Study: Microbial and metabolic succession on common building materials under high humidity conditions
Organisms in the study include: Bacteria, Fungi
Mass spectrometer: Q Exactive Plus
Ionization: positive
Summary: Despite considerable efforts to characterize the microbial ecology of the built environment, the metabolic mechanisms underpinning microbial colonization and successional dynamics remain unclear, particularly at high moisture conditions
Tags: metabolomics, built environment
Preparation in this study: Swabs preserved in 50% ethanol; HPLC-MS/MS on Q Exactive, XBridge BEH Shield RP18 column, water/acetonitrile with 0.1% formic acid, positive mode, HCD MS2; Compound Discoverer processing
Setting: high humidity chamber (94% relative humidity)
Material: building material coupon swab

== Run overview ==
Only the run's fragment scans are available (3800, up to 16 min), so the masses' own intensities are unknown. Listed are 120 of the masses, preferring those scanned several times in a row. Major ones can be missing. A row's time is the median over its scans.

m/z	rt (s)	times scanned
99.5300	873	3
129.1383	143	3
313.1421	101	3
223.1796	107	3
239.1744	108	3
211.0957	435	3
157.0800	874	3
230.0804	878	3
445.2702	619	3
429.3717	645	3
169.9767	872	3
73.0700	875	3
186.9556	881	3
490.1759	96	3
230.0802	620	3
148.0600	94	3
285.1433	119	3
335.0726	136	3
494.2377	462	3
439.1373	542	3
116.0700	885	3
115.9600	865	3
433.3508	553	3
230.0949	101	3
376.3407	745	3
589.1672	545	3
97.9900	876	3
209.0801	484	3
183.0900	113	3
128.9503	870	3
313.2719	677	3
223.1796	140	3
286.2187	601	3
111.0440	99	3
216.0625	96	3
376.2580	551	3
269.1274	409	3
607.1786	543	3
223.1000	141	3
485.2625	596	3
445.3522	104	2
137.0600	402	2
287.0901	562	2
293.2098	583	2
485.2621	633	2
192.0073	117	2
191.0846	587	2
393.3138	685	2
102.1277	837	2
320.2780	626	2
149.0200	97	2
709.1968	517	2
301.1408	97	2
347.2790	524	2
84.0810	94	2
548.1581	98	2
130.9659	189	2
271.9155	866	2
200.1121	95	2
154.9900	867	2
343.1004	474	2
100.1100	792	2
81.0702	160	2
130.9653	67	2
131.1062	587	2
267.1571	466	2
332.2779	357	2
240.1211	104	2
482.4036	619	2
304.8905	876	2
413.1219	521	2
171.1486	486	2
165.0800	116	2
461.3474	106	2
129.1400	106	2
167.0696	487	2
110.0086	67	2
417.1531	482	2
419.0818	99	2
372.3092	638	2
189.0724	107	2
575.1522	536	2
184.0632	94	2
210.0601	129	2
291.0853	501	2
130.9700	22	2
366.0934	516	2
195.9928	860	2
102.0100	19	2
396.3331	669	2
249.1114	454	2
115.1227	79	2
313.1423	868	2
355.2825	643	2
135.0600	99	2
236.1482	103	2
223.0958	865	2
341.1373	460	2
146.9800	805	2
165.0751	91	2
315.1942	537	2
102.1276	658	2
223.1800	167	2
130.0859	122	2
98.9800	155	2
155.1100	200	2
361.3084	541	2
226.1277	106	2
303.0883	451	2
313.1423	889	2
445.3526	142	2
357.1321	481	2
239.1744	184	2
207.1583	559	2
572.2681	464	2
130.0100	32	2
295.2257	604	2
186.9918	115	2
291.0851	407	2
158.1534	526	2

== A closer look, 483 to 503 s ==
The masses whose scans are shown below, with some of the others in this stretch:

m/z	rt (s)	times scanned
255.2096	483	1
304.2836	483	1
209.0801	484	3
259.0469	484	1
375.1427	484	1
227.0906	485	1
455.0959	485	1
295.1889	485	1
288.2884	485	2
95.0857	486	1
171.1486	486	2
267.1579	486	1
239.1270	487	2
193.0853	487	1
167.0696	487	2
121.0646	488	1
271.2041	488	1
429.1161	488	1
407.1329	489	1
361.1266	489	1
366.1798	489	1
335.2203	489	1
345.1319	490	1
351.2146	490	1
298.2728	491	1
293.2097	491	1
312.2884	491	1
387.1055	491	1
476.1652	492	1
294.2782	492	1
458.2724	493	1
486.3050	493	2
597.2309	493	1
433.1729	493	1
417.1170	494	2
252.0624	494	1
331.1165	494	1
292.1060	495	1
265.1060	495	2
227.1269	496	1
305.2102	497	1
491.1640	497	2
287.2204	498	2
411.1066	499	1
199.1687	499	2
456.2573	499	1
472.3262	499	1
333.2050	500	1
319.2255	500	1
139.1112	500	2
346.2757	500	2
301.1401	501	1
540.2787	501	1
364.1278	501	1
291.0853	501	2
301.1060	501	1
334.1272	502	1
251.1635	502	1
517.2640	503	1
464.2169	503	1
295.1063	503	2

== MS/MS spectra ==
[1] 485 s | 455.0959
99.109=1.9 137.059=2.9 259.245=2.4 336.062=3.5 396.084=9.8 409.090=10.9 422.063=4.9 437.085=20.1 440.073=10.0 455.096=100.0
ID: The ion is C23H19O10+. Confidence 0.97.

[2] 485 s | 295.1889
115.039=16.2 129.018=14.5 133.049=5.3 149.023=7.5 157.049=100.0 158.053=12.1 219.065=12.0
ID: C17H27O4+; most likely C17H26O4 as [M+H]+. No structure assigned. Confidence 0.73.

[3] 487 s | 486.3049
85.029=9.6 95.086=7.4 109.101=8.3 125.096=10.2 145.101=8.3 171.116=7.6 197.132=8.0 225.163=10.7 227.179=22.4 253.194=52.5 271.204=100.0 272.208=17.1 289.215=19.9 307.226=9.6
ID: C25H44NO8+; most likely C25H40O8 as [M+NH4]+. No structure assigned.

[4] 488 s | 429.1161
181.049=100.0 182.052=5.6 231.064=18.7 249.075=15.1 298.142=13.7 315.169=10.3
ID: C22H21O9+; most likely C22H20O9 as [M+H]+. No structure assigned. Confidence 0.86. Likely class: Azaphilones.
Ranked candidates: COc1c(O)c(O)cc(C)c1C(=O)OC1CC2=C(COC(C=CC(=O)O)=C2)C(=O)C1(C)O as [M+H-H2O]+ (6%); COc1c(O)c(O)cc(C)c1C(=O)OC1(C)C(=O)C=C2C=C(C=CCO)OC=C2C1=O as [M+H]+ (in silico) (6%); none of these (88%)

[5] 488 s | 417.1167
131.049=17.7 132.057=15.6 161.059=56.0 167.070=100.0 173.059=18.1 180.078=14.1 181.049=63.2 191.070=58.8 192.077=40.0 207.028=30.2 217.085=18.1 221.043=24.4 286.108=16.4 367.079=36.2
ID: Tentatively Cleomiscosin C, COc1cc(C2Oc3c(OC)cc4ccc(=O)oc4c3OC2CO)cc(OC)c1O or a related isomer (C21H20O9, [M+H]+). Confidence 0.52.
Ranked candidates for C21H20O9 [M+H]+: Cleomiscosin C, COc1cc(C2Oc3c(OC)cc4ccc(=O)oc4c3OC2CO)cc(OC)c1O (16%); Aleuritin, COc1cc(C2Oc3c(OC)cc4oc(=O)ccc4c3OC2CO)cc(OC)c1O (4%); Clemiscosin D, COc1cc(C2Oc3c(c(OC)cc4ccc(=O)oc34)OC2CO)cc(OC)c1O (4%); none of these (76%)

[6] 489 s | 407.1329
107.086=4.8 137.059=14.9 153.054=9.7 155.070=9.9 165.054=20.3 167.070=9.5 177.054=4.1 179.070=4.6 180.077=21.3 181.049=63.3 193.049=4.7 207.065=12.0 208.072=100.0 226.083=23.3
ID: C20H23O9+; most likely C20H22O9 as [M+H]+. No structure assigned. Confidence 0.95.
Ranked candidates for C20H22O9 [M+H]+: COc1cc(C(=O)C(CO)Oc2c(OC)cc(C=O)cc2OC)cc(OC)c1O (in silico) (13%); none of these (87%)

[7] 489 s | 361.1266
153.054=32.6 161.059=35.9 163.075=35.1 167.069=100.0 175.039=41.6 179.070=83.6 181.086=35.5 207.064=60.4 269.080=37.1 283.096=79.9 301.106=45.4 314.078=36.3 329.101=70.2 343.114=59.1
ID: The ion is C19H21O7+. Confidence 1.00.

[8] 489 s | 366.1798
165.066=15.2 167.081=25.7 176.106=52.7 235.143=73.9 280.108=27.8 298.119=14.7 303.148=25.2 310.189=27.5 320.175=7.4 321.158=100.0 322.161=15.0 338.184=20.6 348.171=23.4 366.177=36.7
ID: Brevianamide A, C21H23N3O3, [M+H]+, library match (level 2). SMILES CC1(C)C2CC34CCCN3C(=O)C2(CC12Nc1ccccc1C2=O)NC4=O

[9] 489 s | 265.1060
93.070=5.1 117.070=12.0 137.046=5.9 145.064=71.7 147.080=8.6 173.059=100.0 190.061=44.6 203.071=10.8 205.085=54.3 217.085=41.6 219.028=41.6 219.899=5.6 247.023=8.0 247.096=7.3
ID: The ion is C14H17O5+. Confidence 1.00.

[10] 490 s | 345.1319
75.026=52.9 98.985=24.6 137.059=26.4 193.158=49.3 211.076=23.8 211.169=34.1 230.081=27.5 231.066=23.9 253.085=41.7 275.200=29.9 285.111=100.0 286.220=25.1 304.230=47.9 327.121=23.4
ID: Losses from the precursor: C2H4O2 to 285.111. The ion is C19H21O6+.

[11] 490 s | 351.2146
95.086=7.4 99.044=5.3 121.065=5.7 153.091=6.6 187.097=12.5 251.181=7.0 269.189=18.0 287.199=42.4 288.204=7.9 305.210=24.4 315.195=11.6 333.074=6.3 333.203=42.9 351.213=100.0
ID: Losses from the precursor: 2 H2O to 315.195, CH2O2 to 305.210, CH2O2 + H2O to 287.199. By mass alone: 121.065 C8H9O+, 99.044 C5H7O2+, 95.086 C7H11+. No confident formula. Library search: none.

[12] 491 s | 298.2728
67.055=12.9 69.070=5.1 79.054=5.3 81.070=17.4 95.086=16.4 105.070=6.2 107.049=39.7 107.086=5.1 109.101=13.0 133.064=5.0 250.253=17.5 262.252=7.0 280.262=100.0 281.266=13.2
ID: Losses from the precursor: H2O to 280.262. A weak lead: SPB 18:2;O2, C18H35NO2, [M+H]+. Confidence 0.54.

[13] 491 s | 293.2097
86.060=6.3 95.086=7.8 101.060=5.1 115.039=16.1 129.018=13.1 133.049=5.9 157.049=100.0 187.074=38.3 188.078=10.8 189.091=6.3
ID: The ion is C18H29O3+. This ion alone may not settle the call. Some main peaks are unassigned, so the spectrum may be mixed.

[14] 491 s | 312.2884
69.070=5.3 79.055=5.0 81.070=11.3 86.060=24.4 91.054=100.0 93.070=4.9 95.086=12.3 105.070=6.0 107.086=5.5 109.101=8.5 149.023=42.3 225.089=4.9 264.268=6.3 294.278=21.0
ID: Losses from the precursor: H2O to 294.278. The ion is C19H38NO2+. This scan alone may not settle the call. Confidence 0.93.

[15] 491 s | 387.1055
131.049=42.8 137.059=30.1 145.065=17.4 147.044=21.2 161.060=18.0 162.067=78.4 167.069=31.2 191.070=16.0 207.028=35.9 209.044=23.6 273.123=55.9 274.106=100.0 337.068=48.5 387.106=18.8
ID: The ion is C20H19O8+. Confidence 1.00. Likely class: Coumarinolignans.

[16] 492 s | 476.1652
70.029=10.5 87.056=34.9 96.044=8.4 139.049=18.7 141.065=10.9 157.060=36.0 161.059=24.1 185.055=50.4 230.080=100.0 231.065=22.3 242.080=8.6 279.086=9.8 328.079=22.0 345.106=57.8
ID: By mass alone: 157.060 C6H9N2O3+, 141.065 C6H9N2O2+, 96.044 C5H6NO+, 87.056 C3H7N2O+, 70.029 C3H4NO+. Tentative formulas, best first: C22H26N3O9+, score 0.18. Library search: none.

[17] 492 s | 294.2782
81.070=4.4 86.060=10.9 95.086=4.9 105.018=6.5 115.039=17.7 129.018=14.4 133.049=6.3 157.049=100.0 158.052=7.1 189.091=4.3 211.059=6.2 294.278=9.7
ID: The ion is C19H36NO+. This scan alone may not settle the call. Some main peaks are unassigned, so the spectrum may be mixed.

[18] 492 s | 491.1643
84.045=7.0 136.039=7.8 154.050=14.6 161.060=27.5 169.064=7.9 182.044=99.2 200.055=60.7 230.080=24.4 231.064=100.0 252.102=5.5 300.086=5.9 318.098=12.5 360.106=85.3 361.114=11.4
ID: By mass alone: 154.050 C7H8NO3+, 84.045 C4H6NO+. Tentative formulas, best first: C23H27N2O10+, score 0.35. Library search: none.

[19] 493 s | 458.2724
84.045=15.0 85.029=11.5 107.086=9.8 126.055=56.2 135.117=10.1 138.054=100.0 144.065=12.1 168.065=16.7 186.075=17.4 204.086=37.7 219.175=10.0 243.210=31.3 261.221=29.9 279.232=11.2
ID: Tentative composition C23H40NO8+. The call may need more than this one scan. Confidence 0.56.

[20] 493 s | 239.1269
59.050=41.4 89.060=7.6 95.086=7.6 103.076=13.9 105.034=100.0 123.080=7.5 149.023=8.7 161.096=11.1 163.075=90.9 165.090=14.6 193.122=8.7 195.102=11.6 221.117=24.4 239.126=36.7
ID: C13H19O4+; most likely C13H18O4 as [M+H]+. No structure assigned. Confidence 0.94.
Ranked candidates for C13H18O4 [M+H]+: 2-[2-(2-methoxyethoxy)ethoxy]-1-phenylethanone, COCCOCCOCC(=O)c1ccccc1 (14%); 1-(2-hydroxypropoxy)propan-2-yl benzoate, CC(O)COCC(C)OC(=O)c1ccccc1 (9%); none of these (77%)

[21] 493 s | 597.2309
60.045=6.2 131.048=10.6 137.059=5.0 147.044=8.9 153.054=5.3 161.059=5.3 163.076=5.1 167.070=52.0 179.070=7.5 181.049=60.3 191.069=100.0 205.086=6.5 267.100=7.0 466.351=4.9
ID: Level 3: related to the [M+H]+ ion of HDPP-syringaresinol, COc1cc(C(=O)C(CO)Oc2c(OC)cc(C3OCC4C(c5cc(OC)c(O)c(OC)c5)OCC34)cc2OC)cc(OC)c1O, with -CH2O2 (-46.0055 Da). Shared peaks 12, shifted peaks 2. Ion C32H37O11+, neutral C32H36O11. Treat the relationship as a lead only.

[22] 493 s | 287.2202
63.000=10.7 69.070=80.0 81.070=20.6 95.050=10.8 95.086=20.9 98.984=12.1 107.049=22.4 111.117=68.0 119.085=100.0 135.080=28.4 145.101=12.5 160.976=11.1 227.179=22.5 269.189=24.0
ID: C16H31O4+; most likely C16H30O4 as [M+H]+. No structure assigned. Confidence 0.78.

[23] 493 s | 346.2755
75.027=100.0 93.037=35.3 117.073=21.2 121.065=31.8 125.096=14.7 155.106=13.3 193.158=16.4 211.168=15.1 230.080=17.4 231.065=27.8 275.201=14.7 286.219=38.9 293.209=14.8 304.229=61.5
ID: Losses from the precursor: C3H6 to 304.229. Tentative composition C19H40NO2S+. This scan alone may not settle the call. Confidence 0.67.

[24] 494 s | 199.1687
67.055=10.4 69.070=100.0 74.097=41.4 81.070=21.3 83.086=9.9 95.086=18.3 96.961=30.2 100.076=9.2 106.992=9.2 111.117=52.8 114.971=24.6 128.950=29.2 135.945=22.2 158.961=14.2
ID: C12H23O2+; most likely C12H22O2 as [M+H]+. No structure assigned. Confidence 0.87.

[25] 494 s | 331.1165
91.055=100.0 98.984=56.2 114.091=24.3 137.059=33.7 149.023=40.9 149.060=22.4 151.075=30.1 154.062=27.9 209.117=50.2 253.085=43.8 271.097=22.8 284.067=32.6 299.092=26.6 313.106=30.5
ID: Losses from the precursor: H2O to 313.106, CH4O to 299.092, C2H4O2 to 271.097. C18H19O6+; most likely C18H18O6 as [M+H]+. No structure assigned. Confidence 0.78.
Ranked candidates for C18H18O6 [M+H]+: 3,4-bis(4-hydroxy-3-methoxyphenyl)oxolan-2-one, COc1cc(C2COC(=O)C2c2ccc(O)c(OC)c2)ccc1O (11%); none of these (89%)

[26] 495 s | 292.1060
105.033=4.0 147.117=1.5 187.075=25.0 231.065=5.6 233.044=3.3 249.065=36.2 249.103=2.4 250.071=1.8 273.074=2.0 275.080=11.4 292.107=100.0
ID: Losses from the precursor: NH3 to 275.080. Tentative formulas, best first: C17H14N3O2+, score 0.78. The first would be C17H13N3O2 as [M+H]+. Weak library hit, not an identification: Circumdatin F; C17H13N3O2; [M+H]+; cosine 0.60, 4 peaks.

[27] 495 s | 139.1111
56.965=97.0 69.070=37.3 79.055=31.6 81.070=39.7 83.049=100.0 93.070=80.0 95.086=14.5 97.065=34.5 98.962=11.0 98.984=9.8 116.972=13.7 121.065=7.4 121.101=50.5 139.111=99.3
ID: The ion is C9H15O+. Confidence 1.00.
Ranked candidates for C9H14O [M+H]+: 2,4-Nonadienal, CCCCC=CC=CC=O (14%); Isophorone, CC1=CC(=O)CC(C)(C)C1 (10%); CC(C)C1C=CC(=O)CC1 (4%); none of these (72%)

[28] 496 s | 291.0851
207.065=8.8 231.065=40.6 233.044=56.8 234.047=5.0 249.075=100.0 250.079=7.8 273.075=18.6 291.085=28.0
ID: Neutral formula C15H14O6 ([M+H]+); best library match Fonsecin, SMILES COc1cc(O)cc2cc3c(c(O)c12)C(=O)CC(C)(O)O3. Stereochemistry is not determined. Compound class: Organoheterocyclic compounds > Naphthopyrans.

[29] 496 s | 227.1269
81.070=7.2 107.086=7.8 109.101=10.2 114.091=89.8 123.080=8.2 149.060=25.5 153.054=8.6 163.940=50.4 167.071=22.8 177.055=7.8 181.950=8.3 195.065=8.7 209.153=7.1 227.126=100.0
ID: C12H19O4+; most likely C12H18O4 as [M+H]+. No structure assigned.

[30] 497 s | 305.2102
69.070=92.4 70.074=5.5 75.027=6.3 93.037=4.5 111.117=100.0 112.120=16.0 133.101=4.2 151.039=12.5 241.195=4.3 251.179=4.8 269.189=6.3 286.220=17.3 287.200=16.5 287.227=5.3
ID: The ion is C19H29O3+. Confidence 1.00.

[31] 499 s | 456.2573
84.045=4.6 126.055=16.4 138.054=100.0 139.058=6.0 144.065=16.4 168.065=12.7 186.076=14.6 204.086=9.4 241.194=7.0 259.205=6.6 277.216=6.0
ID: C23H38NO8+; most likely C23H37NO8 as [M+H]+. No structure assigned. Confidence 0.70. Likely class: Organooxygen compounds.
Ranked candidates for C23H37NO8 [M+H]+: Brasilane E, CC(=O)NC1C(OCC2(C=O)OC23CC(C)(C)CC2C(C)CCC23)OC(CO)C(O)C1O (10%); none of these (90%)

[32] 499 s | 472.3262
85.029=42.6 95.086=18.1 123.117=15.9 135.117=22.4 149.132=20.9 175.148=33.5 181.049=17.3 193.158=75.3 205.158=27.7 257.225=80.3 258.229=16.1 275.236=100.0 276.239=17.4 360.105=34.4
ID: C25H46NO7+; most likely C25H42O7 as [M+NH4]+. No structure assigned. Confidence 0.95.

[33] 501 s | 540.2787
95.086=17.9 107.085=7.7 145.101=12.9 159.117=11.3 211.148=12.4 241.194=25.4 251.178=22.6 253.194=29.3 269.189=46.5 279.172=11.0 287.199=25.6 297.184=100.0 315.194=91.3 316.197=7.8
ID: C27H42NO10+; most likely C27H38O10 as [M+NH4]+. No structure assigned. Confidence 0.94.

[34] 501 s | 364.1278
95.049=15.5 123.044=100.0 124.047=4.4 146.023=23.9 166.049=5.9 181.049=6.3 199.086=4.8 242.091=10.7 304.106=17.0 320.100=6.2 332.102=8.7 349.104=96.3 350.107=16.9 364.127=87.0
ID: Losses from the precursor: C2H4O2 to 304.106. Tentatively Circumdatin B, COC1=Cc2c(nc3n(c2=O)-c2ccccc2C(=O)N2CCCC32)OC=C1 (C20H17N3O4, [M+H]+). Confidence 0.56.
Ranked candidates for C20H17N3O4 [M+H]+: Circumdatin B, COC1=Cc2c(nc3n(c2=O)-c2ccccc2C(=O)N2CCCC32)OC=C1 (56%); none of these (44%)

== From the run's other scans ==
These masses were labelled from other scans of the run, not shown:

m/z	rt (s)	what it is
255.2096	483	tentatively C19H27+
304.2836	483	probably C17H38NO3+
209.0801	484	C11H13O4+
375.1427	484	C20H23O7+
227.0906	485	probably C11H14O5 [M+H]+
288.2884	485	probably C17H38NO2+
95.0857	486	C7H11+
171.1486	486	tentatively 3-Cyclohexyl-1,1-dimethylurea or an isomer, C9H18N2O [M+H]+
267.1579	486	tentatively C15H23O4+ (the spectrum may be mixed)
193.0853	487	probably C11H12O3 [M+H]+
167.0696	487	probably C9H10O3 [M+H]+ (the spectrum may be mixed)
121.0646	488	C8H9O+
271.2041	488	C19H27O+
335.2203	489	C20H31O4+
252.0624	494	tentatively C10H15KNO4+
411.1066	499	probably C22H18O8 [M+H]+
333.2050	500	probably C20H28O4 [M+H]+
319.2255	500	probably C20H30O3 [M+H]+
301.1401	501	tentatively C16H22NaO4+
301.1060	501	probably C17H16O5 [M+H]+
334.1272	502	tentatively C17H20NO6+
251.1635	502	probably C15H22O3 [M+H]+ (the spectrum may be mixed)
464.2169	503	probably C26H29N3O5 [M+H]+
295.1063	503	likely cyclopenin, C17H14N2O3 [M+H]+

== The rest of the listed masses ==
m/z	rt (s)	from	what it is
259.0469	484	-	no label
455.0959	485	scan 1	C23H19O10+
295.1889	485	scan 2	probably C17H26O4 [M+H]+
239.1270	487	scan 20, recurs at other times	probably C13H18O4 [M+H]+ (perhaps background, or a peak's tail)
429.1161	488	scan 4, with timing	probably C22H20O9 [M+H]+, though it may just be [M+Na]+ of the molecule that gives 407.1329 (C20H22O9)
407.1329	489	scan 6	probably C20H22O9 [M+H]+
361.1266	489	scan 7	C19H21O7+
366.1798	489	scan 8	putatively Brevianamide A, C21H23N3O3 [M+H]+
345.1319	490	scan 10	probably C19H21O6+
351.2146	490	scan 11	no label
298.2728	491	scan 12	tentatively SPB 18:2;O2, C18H35NO2 [M+H]+
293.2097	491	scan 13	probably C18H29O3+ (the spectrum may be mixed)
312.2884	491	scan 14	probably C19H38NO2+
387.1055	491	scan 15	C20H19O8+
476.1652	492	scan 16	no label
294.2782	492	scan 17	probably C19H36NO+ (the spectrum may be mixed)
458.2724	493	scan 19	tentatively C23H40NO8+
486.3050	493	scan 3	probably C25H40O8 [M+NH4]+
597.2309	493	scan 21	probably C32H36O11 [M+H]+
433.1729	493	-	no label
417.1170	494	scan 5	tentatively Cleomiscosin C or an isomer, C21H20O9 [M+H]+
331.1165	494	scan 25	probably C18H18O6 [M+H]+
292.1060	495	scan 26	no label
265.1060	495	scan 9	C14H17O5+
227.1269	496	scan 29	probably C12H18O4 [M+H]+
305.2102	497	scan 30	C19H29O3+
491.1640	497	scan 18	no label
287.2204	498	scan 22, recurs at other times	probably C16H30O4 [M+H]+ (perhaps background, or a peak's tail)
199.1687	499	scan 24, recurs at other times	probably C12H22O2 [M+H]+ (perhaps background, or a peak's tail)
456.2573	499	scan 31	probably C23H37NO8 [M+H]+
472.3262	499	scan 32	probably C25H42O7 [M+NH4]+
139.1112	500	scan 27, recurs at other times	C9H15O+ (perhaps background, or a peak's tail)
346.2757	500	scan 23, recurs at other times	tentatively C19H40NO2S+ (perhaps background, or a peak's tail)
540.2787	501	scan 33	probably C27H38O10 [M+NH4]+
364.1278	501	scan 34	tentatively Circumdatin B, C20H17N3O4 [M+H]+
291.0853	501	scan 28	putatively Fonsecin, C15H14O6 [M+H]+
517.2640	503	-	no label